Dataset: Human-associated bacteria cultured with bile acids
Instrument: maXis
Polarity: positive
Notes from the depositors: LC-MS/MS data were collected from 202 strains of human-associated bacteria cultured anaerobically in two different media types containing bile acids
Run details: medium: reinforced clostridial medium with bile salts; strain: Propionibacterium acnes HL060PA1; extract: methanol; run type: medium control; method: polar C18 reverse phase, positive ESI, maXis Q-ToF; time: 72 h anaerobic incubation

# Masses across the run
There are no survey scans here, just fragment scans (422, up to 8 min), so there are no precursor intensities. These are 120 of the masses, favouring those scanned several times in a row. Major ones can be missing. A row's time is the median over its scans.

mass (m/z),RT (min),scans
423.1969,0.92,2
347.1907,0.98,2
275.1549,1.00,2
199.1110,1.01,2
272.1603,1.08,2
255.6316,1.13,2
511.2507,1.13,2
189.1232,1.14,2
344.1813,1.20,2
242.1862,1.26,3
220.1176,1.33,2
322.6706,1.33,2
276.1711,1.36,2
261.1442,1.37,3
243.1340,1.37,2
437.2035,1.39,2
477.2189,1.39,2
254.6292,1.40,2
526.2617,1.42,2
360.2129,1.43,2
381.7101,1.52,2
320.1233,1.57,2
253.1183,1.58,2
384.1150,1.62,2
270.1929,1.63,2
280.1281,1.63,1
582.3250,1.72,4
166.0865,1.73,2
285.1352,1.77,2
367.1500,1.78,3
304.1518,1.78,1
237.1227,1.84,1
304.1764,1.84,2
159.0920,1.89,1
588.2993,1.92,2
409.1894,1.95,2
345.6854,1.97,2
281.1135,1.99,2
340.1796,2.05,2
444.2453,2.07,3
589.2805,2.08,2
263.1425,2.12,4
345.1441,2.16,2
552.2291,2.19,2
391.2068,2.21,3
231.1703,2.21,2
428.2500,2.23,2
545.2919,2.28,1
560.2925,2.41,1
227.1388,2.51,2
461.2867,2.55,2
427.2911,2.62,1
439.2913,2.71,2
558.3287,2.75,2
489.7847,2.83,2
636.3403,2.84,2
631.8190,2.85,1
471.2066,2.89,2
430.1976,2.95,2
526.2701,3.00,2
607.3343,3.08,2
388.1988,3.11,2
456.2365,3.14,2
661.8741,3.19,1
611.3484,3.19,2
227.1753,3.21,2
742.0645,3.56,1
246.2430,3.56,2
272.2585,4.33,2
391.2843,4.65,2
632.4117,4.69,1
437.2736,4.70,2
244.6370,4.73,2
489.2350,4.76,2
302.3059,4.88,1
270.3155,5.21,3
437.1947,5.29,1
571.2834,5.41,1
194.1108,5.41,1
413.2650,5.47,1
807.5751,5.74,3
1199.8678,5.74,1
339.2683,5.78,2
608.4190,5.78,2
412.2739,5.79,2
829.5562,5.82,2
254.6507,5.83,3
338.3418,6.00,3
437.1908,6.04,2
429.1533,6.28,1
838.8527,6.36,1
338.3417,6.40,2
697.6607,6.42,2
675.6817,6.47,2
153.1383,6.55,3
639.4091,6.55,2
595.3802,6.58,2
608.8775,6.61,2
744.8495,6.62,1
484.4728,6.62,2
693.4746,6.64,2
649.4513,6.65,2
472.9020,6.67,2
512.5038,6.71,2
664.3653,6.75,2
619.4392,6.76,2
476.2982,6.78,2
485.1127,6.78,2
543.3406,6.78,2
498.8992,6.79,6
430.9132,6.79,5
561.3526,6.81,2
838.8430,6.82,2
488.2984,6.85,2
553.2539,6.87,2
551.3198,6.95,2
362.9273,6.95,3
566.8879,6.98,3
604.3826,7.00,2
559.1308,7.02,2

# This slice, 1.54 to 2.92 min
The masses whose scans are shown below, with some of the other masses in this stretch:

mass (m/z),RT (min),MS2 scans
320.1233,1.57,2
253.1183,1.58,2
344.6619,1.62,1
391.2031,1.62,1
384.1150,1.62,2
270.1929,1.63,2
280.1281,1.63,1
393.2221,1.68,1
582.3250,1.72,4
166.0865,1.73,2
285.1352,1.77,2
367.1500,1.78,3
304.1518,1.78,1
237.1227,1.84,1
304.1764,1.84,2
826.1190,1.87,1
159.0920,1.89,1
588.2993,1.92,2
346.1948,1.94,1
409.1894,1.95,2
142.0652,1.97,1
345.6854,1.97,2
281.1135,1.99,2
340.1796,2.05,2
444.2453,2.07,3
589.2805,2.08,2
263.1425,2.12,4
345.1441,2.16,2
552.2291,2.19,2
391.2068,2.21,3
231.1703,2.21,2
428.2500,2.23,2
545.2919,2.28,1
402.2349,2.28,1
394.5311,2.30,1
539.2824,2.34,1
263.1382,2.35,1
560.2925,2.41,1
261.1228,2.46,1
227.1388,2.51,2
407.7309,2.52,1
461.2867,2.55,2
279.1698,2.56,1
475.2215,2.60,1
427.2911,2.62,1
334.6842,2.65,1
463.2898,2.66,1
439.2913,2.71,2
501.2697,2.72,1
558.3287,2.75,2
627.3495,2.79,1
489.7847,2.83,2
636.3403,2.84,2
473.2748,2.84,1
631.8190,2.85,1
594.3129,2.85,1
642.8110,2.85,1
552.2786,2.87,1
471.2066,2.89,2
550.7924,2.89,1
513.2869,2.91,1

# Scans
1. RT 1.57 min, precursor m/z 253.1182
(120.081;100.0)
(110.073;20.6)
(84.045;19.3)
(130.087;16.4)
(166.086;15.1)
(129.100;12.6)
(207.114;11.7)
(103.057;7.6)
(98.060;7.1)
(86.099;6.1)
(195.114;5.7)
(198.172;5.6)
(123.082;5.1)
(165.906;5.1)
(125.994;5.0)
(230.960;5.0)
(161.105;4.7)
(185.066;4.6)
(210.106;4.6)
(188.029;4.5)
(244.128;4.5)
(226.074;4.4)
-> C12H17N2O4+; most likely C12H16N2O4 as [M+H]+. No structure assigned. Confidence 0.96. Likely class: Carboxylic acids and derivatives.
Peak assignments: 84.045 = C4H6NO+; 98.060 = C5H8NO+; 120.081 = C8H10N+; 130.087 = C6H12NO2+; 166.086 = C9H12NO2+ (C3H5NO2 lost); 195.114 = C10H15N2O2+ (C2H2O2 lost)
Possible structures for C12H16N2O4 [M+H]+ (probability): Ser-phe, NC(CO)C(=O)NC(Cc1ccccc1)C(=O)O: 0.15; H-Phe-Ser-OH, NC(Cc1ccccc1)C(=O)NC(CO)C(=O)O: 0.06; something else: 0.79

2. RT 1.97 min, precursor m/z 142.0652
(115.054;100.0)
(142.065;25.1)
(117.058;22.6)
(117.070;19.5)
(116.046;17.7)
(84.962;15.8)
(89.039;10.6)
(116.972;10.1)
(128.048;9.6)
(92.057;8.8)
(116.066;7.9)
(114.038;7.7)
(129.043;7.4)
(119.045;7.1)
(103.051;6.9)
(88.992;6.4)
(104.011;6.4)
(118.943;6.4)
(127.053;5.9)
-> C10H8N+; most likely C10H7N as [M+H]+. No structure assigned. Confidence 0.90.
Peak assignments: 89.039 = C7H5+ (C3H3N lost); 115.054 = C9H7+ (HCN lost); 117.058 = C8H7N+•; 142.065 = C10H8N+ precursor

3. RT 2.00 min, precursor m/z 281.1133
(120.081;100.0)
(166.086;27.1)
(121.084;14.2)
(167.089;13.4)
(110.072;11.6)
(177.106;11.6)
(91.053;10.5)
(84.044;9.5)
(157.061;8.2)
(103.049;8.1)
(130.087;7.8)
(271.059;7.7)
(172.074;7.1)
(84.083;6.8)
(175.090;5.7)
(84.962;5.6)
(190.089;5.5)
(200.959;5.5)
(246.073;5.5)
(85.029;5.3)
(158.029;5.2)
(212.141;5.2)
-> C13H17N2O5+; most likely C13H16N2O5 as [M+H]+. No structure assigned. Confidence 0.97. Likely class: Carboxylic acids and derivatives.
Peak assignments: 84.044 = C4H6NO+; 85.029 = C4H5O2+; 91.053 = C7H7+; 120.081 = C8H10N+; 157.061 = C6H9N2O3+; 166.086 = C9H12NO2+

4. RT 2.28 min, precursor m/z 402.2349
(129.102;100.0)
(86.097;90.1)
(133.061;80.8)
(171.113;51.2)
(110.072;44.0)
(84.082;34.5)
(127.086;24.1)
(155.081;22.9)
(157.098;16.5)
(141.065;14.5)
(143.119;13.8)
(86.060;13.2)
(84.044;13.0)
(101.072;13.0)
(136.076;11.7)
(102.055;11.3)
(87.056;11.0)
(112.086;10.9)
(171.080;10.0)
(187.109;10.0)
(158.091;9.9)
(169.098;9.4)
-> C17H32N5O6+; most likely C17H31N5O6 as [M+H]+. No structure assigned. Confidence 0.76.
Peak assignments: 84.044 = C4H6NO+; 84.082 = C5H10N+; 86.060 = C4H8NO+; 86.097 = C5H12N+; 101.072 = C4H9N2O+; 102.055 = C4H8NO2+; 110.072 = C5H8N3+; 112.086 = C5H10N3+; 127.086 = C6H11N2O+; 129.102 = C6H13N2O+; 133.061 = C4H9N2O3+; 136.076 = C8H10NO+; 143.119 = C7H15N2O+; 155.081 = C7H11N2O2+; 157.098 = C7H13N2O2+; 169.098 = C8H13N2O2+; 171.080 = C12H11O+; 171.113 = C8H15N2O2+

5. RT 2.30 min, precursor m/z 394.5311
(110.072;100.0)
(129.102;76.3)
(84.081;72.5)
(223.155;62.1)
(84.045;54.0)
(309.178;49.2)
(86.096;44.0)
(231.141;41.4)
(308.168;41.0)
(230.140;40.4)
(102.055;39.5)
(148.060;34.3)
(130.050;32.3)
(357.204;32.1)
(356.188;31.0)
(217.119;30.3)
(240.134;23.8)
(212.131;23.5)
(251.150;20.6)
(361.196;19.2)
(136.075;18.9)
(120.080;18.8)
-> Low-mass fragments fit 130.050 C5H8NO3+, 120.080 C8H10N+, 102.055 C4H8NO2+, 86.096 C5H12N+, 84.081 C5H10N+, 84.045 C4H6NO+. Commonly read as 120.080 (phenylalanine immonium), 86.096 (leucine or isoleucine immonium), 84.081 (lysine or pipecolate immonium), though other structures fit.

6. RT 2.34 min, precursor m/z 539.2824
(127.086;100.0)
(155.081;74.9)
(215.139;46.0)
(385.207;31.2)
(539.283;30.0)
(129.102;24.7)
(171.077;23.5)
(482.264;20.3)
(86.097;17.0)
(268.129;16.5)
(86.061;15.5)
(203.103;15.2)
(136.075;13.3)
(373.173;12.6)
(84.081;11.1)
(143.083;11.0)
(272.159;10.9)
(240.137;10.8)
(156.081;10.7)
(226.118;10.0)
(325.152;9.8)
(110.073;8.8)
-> C24H39N6O8+; most likely C24H38N6O8 as [M+H]+. No structure assigned. Confidence 0.94. Likely class: Polypeptides.
Peak assignments: 84.081 = C5H10N+; 86.097 = C5H12N+; 127.086 = C6H11N2O+; 129.102 = C6H13N2O+; 136.075 = C8H10NO+; 155.081 = C7H11N2O2+; 156.081 = C11H10N+; 171.077 = C7H11N2O3+; 203.103 = C8H15N2O4+; 215.139 = C10H19N2O3+; 226.118 = C10H16N3O3+; 240.137 = C16H18NO+; 268.129 = C12H18N3O4+; 272.159 = C10H20N6O3+•; 325.152 = C14H21N4O5+; 373.173 = C15H25N4O7+; 385.207 = C17H29N4O6+; 539.283 = C24H39N6O8+ precursor
Possible structures for C24H38N6O8 [M+H]+ (probability): CC(C)C(NC(=O)C1CCCN1C(=O)CNC(=O)C1CC(O)CN1C(=O)C1CCCN1C(=O)CN)C(=O)O (in silico): 0.21; something else: 0.79

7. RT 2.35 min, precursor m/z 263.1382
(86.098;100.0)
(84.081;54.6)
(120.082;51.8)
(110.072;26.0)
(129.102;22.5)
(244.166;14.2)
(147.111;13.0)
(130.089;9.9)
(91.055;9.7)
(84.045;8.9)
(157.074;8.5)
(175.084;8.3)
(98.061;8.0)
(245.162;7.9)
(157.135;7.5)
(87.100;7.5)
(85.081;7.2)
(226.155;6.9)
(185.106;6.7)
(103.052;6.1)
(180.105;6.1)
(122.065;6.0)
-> C14H19N2O3+; most likely C14H18N2O3 as [M+H]+. No structure assigned. Confidence 0.81. Likely class: Carboxylic acids and derivatives. This scan alone may not settle the call.
Peak assignments: 84.045 = C4H6NO+; 84.081 = C5H10N+; 91.055 = C7H7+; 120.082 = C8H10N+; 129.102 = C6H13N2O+
Possible structures for C14H18N2O3 [M+H]+ (probability): Prolylyphenylalanine, O=C(O)C(Cc1ccccc1)NC(=O)C1CCCN1: 0.24; something else: 0.76

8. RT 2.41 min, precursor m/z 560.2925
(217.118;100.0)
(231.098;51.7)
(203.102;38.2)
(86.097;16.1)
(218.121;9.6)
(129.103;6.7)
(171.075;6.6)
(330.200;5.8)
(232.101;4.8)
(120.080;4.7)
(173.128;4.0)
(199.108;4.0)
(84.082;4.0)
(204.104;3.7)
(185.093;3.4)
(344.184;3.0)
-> C24H42N5O10+; most likely C24H41N5O10 as [M+H]+. No structure assigned. Confidence 0.96. Likely class: Polypeptides.
Peak assignments: 86.097 = C5H12N+; 120.080 = C8H10N+; 129.103 = C6H13N2O+; 173.128 = C8H17N2O2+; 203.102 = C8H15N2O4+; 217.118 = C9H17N2O4+; 231.098 = C9H15N2O5+; 330.200 = C15H28N3O5+
Possible structures for C24H41N5O10 [M+H]+ (probability): CCC(C)C(NC(=O)C(CCC(=O)O)NC(=O)C(N)C(C)O)C(=O)N1CCCC1C(=O)NC(C(=O)O)C(C)O (in silico): 0.12; CC(C)CC(NC(=O)C(CCC(=O)O)NC(=O)C(N)C(C)O)C(=O)N1CCCC1C(=O)NC(C(=O)O)C(C)O (in silico): 0.07; something else: 0.81

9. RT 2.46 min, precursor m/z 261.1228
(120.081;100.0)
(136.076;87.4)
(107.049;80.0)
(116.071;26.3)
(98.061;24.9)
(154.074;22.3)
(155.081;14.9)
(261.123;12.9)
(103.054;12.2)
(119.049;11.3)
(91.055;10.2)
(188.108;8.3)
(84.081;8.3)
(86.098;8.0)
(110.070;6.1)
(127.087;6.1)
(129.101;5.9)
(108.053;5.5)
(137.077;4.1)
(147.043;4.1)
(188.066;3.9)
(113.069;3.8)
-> Likely cyclo(tyrosyl-prolyl), O=C1NC(Cc2ccc(O)cc2)C(=O)N2CCCC12 or a close isomer (C14H16N2O3, [M+H]+). Confidence 0.85. Likely class: Carboxylic acids and derivatives.
Peak assignments: 84.081 = C5H10N+; 103.054 = C8H7+; 107.049 = C7H7O+; 116.071 = C5H10NO2+; 119.049 = C8H7O+; 120.081 = C8H10N+; 127.087 = C6H11N2O+; 136.076 = C8H10NO+; 154.074 = C7H10N2O2+•; 155.081 = C7H11N2O2+; 188.108 = C12H14NO+ (C2H3NO2 lost); 261.123 = C14H17N2O3+ precursor

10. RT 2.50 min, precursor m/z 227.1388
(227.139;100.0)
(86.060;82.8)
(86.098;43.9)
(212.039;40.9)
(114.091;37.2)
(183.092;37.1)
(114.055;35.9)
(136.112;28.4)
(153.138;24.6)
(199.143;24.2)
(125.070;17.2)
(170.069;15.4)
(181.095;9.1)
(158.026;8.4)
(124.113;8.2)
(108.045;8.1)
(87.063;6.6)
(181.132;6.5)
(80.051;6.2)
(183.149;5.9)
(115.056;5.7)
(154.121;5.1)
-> Likely cyclo(L-Leu-L-4-Hyp), CC(C)CC1NC(=O)C2CC(O)CN2C1=O or a close isomer (C11H18N2O3, [M+H]+). Confidence 0.82. Likely class: Carboxylic acids and derivatives.
Peak assignments: 86.060 = C4H8NO+; 108.045 = C6H6NO+; 114.055 = C5H8NO2+; 114.091 = C6H12NO+; 125.070 = C6H9N2O+; 136.112 = C9H14N+ (C2H5NO3 lost); 153.138 = C9H17N2+ (C2H2O3 lost); 170.069 = C7H10N2O3+•; 183.149 = C10H19N2O+ (CO2 lost); 199.143 = C10H19N2O2+ (CO lost); 227.139 = C11H19N2O3+ precursor
Possible structures for C11H18N2O3 [M+H]+ (probability): cyclo(L-Leu-L-4-Hyp), CC(C)CC1NC(=O)C2CC(O)CN2C1=O: 0.26; CC(C)CC1NC(=O)C2C(O)CCN2C1=O: 0.13; CCC(C)C1NC(=O)C2CC(O)CN2C1=O: 0.05; something else: 0.56

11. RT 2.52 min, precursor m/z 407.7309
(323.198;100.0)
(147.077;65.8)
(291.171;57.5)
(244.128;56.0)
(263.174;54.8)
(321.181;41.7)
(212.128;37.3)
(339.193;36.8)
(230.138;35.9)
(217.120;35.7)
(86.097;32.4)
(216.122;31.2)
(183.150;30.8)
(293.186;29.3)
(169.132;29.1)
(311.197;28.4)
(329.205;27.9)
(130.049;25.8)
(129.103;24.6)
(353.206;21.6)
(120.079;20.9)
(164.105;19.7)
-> Low-mass fragments fit 129.103 C6H13N2O+, 86.097 C5H12N+. Commonly read as 86.097 (leucine or isoleucine immonium), though other structures fit.

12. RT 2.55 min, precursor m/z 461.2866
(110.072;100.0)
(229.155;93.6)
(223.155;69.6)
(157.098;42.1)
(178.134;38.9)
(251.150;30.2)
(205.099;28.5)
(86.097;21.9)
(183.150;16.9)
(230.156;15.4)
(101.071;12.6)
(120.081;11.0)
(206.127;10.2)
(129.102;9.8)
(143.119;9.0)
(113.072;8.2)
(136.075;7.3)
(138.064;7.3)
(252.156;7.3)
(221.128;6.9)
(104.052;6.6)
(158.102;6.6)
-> Low-mass fragments fit 120.081 C8H10N+, 113.072 C5H9N2O+, 101.071 C4H9N2O+, 86.097 C5H12N+. Commonly read as 86.097 (leucine or isoleucine immonium), though other structures fit.

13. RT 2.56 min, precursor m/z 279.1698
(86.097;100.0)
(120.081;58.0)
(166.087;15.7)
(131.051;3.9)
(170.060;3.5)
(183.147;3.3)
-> [M+H]+ of C15H22N2O3; a weak lead is H-Leu-Phe-OH, CC(C)CC(N)C(=O)NC(Cc1ccccc1)C(=O)O or something close to it. Confidence 0.51. Likely class: Carboxylic acids and derivatives.
Peak assignments: 86.097 = C5H12N+; 120.081 = C8H10N+; 166.087 = C9H12NO2+

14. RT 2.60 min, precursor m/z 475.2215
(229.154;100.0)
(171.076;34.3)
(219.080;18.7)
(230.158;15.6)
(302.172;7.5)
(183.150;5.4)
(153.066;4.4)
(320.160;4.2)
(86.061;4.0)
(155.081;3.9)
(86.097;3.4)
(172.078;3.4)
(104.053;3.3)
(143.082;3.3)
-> C20H35N4O7S+; most likely C20H34N4O7S as [M+H]+. No structure assigned. Confidence 0.98.
Peak assignments: 153.066 = C7H9N2O2+; 171.076 = C7H11N2O3+; 183.150 = C10H19N2O+; 229.154 = C11H21N2O3+; 320.160 = C16H22N3O4+
Possible structures for C20H34N4O7S [M+H]+ (probability): CCC(C)C(NC(=O)C1CCCN1C(=O)C(CCSC)NC(=O)C(N)CC(=O)O)C(=O)O (in silico): 0.12; CSCCC(NC(=O)C(N)CC(=O)O)C(=O)N1CCCC1C(=O)NC(CC(C)C)C(=O)O (in silico): 0.04; something else: 0.84

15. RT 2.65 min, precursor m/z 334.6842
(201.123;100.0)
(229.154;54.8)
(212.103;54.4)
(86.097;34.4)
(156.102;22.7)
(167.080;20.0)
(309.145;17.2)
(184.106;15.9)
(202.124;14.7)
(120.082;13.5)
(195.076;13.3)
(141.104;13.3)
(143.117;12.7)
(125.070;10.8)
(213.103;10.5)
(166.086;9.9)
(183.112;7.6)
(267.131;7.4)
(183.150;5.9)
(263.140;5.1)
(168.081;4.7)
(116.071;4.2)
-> Low-mass fragments fit 120.082 C8H10N+, 86.097 C5H12N+. Commonly read as 86.097 (leucine or isoleucine immonium), though other structures fit.

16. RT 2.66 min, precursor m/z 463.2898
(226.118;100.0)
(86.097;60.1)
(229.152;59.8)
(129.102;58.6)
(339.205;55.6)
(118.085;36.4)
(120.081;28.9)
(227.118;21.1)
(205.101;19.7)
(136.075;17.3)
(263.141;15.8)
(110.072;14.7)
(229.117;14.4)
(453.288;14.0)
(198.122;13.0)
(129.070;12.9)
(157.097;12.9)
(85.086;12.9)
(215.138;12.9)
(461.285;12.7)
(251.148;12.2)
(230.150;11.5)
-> Ion formula probably C22H40N4NaO5+. This ion alone may not settle the call. Confidence 0.59.
Peak assignments: 86.097 = C5H12N+; 120.081 = C8H10N+; 129.070 = C10H9+; 129.102 = C6H13N2O+; 136.075 = C8H10NO+; 157.097 = C7H13N2O2+; 198.122 = C7H17N3NaO2+; 205.101 = C16H13+; 226.118 = C10H16N3O3+; 227.118 = C14H15N2O+; 229.117 = C8H18N2NaO4+; 229.152 = C9H22N2NaO3+; 251.148 = C10H20N4NaO2+

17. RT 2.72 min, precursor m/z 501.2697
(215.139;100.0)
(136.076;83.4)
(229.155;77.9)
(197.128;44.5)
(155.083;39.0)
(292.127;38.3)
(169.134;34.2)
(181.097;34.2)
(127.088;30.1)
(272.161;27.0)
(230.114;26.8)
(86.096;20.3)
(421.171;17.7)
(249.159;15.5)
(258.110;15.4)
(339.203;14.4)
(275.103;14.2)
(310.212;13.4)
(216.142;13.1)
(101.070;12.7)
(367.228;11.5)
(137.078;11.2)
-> Low-mass fragments fit 169.134 C9H17N2O+, 136.076 C8H10NO+, 101.070 C4H9N2O+, 86.096 C5H12N+. Commonly read as 136.076 (tyrosine immonium), 86.096 (leucine or isoleucine immonium), though other structures fit.

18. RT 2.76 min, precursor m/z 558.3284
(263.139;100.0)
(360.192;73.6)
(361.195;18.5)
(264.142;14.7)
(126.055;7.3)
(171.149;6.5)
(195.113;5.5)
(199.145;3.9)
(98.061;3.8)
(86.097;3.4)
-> Likely CC(C)C(N)C(=O)NC(C(=O)N1CCCC1C(=O)N1CCCC1C(=O)NC(Cc1ccccc1)C(=O)O)C(C)C or a close isomer (C29H43N5O6, [M+H]+). Confidence 0.78. Likely class: Polypeptides.
Peak assignments: 126.055 = C6H8NO2+; 171.149 = C9H19N2O+; 195.113 = C10H15N2O2+; 263.139 = C14H19N2O3+; 360.192 = C19H26N3O4+

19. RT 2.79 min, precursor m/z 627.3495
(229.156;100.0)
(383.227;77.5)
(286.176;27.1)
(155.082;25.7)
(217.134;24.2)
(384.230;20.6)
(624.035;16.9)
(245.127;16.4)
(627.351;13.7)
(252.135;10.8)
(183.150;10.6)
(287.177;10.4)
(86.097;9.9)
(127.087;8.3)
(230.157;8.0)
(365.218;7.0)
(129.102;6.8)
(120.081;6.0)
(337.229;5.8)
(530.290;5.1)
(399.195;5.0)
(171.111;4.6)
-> [M+H]+ of C32H46N6O7; a weak lead is Isoleucine, L-prolyl-phenylalanyl-prolylglycyl-prolyl-, CCC(C)C(NC(=O)C1CCCN1C(=O)CNC(=O)C1CCCN1C(=O)C(Cc1ccccc1)NC(=O)C1CCCN1)C(=O)O or something close to it. Confidence 0.69. Likely class: Polypeptides.
Peak assignments: 86.097 = C5H12N+; 120.081 = C8H10N+; 127.087 = C6H11N2O+; 129.102 = C6H13N2O+; 155.082 = C7H11N2O2+; 183.150 = C10H19N2O+; 217.134 = C13H17N2O+; 229.156 = C11H21N2O3+; 252.135 = C12H18N3O3+; 286.176 = C13H24N3O4+; 337.229 = C22H29N2O+; 365.218 = C18H29N4O4+; 383.227 = C18H31N4O5+; 627.351 = C32H47N6O7+ precursor

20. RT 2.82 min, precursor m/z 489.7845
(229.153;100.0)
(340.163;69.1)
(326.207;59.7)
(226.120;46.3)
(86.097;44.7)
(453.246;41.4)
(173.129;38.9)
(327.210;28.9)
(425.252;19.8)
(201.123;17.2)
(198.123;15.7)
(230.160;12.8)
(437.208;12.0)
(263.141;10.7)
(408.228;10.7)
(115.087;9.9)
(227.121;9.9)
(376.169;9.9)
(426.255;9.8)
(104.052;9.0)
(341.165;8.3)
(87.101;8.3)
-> Low-mass fragments fit 115.087 C5H11N2O+, 86.097 C5H12N+. Commonly read as 86.097 (leucine or isoleucine immonium), though other structures fit.

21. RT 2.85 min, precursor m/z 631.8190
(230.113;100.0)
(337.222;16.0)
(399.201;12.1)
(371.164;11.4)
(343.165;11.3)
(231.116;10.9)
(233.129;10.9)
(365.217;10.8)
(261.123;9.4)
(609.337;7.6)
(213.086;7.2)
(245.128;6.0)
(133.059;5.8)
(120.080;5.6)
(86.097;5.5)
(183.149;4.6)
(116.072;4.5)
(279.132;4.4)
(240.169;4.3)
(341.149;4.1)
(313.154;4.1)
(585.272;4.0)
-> Low-mass fragments fit 120.080 C8H10N+, 86.097 C5H12N+.

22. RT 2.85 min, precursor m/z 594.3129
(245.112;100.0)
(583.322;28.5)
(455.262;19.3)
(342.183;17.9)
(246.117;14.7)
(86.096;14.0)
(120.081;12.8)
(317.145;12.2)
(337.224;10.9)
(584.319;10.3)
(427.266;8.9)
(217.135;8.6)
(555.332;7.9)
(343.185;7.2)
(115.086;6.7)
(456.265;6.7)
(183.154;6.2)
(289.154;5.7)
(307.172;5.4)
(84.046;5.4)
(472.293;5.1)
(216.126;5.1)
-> Low-mass fragments fit 120.081 C8H10N+, 115.086 C5H11N2O+, 86.096 C5H12N+.

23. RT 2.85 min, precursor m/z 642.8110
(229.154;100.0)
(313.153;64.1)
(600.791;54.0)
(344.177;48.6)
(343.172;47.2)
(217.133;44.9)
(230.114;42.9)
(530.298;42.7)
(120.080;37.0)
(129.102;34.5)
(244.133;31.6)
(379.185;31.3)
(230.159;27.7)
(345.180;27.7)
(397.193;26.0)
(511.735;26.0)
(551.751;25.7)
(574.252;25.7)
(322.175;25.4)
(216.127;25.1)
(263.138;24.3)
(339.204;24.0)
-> Low-mass fragments fit 129.102 C6H13N2O+, 120.080 C8H10N+. Commonly read as 120.080 (phenylalanine immonium), though other structures fit.

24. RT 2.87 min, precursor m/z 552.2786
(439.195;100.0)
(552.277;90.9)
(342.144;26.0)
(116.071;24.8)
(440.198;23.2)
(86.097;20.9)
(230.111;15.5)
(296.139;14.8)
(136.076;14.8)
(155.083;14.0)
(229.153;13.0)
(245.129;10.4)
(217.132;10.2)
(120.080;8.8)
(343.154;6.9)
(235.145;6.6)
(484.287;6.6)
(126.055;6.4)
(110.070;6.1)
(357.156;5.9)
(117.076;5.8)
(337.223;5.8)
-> [M+Na]+ of C27H39N5O6; a weak lead is CCC(C)C(NC(=O)C1CCCN1C(=O)C(Cc1ccccc1)NC(=O)C1CCCN1C(=O)CN)C(=O)O or something close to it. Confidence 0.51.
Peak assignments: 116.071 = C5H10NO2+; 126.055 = C6H8NO2+; 136.076 = C8H10NO+; 217.132 = C11H18N2NaO+; 229.153 = C9H22N2NaO3+; 230.111 = C7H17N3NaO4+; 296.139 = C17H18N3O2+; 439.195 = C21H28N4NaO5+; 552.277 = C27H39N5NaO6+ precursor
Possible structures for C27H39N5O6 [M+Na]+ (probability): CCC(C)C(NC(=O)C1CCCN1C(=O)C(Cc1ccccc1)NC(=O)C1CCCN1C(=O)CN)C(=O)O: 0.11; CC(C)CC(NC(=O)C1CCCN1C(=O)C(Cc1ccccc1)NC(=O)C1CCCN1C(=O)CN)C(=O)O: 0.05; something else: 0.84

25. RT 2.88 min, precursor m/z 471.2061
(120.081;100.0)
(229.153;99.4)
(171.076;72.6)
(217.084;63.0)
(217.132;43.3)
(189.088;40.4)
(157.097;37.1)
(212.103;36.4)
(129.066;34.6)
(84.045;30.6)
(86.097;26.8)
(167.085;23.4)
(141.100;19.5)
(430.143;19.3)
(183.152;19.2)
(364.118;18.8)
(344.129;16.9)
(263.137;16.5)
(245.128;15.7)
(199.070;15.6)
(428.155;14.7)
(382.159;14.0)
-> Low-mass fragments fit 171.076 C7H11N2O3+, 129.066 C5H9N2O2+, 120.081 C8H10N+. Commonly read as 120.081 (phenylalanine immonium), though other structures fit.

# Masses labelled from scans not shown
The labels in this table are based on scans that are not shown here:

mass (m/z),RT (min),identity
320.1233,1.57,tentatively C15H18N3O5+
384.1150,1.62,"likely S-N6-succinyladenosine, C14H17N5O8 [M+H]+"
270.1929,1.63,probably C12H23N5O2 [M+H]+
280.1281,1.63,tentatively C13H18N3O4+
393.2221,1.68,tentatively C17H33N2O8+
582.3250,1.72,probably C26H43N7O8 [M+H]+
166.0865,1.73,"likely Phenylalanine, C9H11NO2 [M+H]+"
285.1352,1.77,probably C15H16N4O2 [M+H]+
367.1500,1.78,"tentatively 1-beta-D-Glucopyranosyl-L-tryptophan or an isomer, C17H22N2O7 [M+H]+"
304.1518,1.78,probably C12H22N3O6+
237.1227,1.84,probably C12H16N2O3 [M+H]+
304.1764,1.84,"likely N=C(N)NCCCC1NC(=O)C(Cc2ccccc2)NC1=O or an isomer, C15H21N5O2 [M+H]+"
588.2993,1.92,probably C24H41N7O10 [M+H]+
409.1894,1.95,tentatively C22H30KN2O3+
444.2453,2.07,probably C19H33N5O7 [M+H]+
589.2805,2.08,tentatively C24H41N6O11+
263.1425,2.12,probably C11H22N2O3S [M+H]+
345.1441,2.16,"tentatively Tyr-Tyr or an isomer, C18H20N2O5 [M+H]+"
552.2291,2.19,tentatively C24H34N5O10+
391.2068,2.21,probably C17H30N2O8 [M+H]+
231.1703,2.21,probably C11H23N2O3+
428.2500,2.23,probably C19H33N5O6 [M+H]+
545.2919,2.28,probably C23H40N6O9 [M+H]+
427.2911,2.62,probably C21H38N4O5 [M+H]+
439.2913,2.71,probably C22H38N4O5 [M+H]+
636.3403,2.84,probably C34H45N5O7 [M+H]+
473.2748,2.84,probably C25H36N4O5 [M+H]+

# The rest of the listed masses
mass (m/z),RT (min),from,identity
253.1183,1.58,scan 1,probably C12H16N2O4 [M+H]+
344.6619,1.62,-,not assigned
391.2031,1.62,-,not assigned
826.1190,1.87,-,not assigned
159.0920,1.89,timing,probably [M+NH4]+ of the molecule that gives 142.0652 (C10H7N)
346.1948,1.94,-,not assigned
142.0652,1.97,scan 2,probably C10H7N [M+H]+
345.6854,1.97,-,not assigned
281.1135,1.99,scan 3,probably C13H16N2O5 [M+H]+
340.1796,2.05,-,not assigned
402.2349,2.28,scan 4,probably C17H31N5O6 [M+H]+
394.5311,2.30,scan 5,not assigned
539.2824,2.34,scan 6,probably C24H38N6O8 [M+H]+
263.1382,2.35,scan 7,probably C14H18N2O3 [M+H]+
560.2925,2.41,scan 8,probably C24H41N5O10 [M+H]+
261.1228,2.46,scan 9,"likely cyclo(tyrosyl-prolyl) or an isomer, C14H16N2O3 [M+H]+"
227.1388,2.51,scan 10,"likely cyclo(L-Leu-L-4-Hyp) or an isomer, C11H18N2O3 [M+H]+"
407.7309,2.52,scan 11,not assigned
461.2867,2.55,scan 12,not assigned
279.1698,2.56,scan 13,"tentatively H-Leu-Phe-OH or an isomer, C15H22N2O3 [M+H]+"
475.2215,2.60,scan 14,probably C20H34N4O7S [M+H]+
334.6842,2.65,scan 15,not assigned
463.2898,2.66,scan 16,tentatively C22H40N4NaO5+
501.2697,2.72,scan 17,not assigned
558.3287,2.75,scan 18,"likely CC(C)C(N)C(=O)NC(C(=O)N1CCCC1C(=O)N1CCCC1C(=O)NC(Cc1ccccc1)C(=O)O)C(C)C or an isomer, C29H43N5O6 [M+H]+"
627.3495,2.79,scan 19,"tentatively Isoleucine, L-prolyl-phenylalanyl-prolylglycyl-prolyl- or an isomer, C32H46N6O7 [M+H]+"
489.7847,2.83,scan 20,not assigned
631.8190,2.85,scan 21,not assigned
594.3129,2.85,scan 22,not assigned
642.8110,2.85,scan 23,not assigned
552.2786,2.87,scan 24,"tentatively CCC(C)C(NC(=O)C1CCCN1C(=O)C(Cc1ccccc1)NC(=O)C1CCCN1C(=O)CN)C(=O)O or an isomer, C27H39N5O6 [M+Na]+"
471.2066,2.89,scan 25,not assigned
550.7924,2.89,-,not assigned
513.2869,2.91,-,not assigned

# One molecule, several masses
- At 1.97 min, 2 masses probably come from one molecule, C10H7N: 142.0652 [M+H]+ and 159.0920 [M+NH4]+.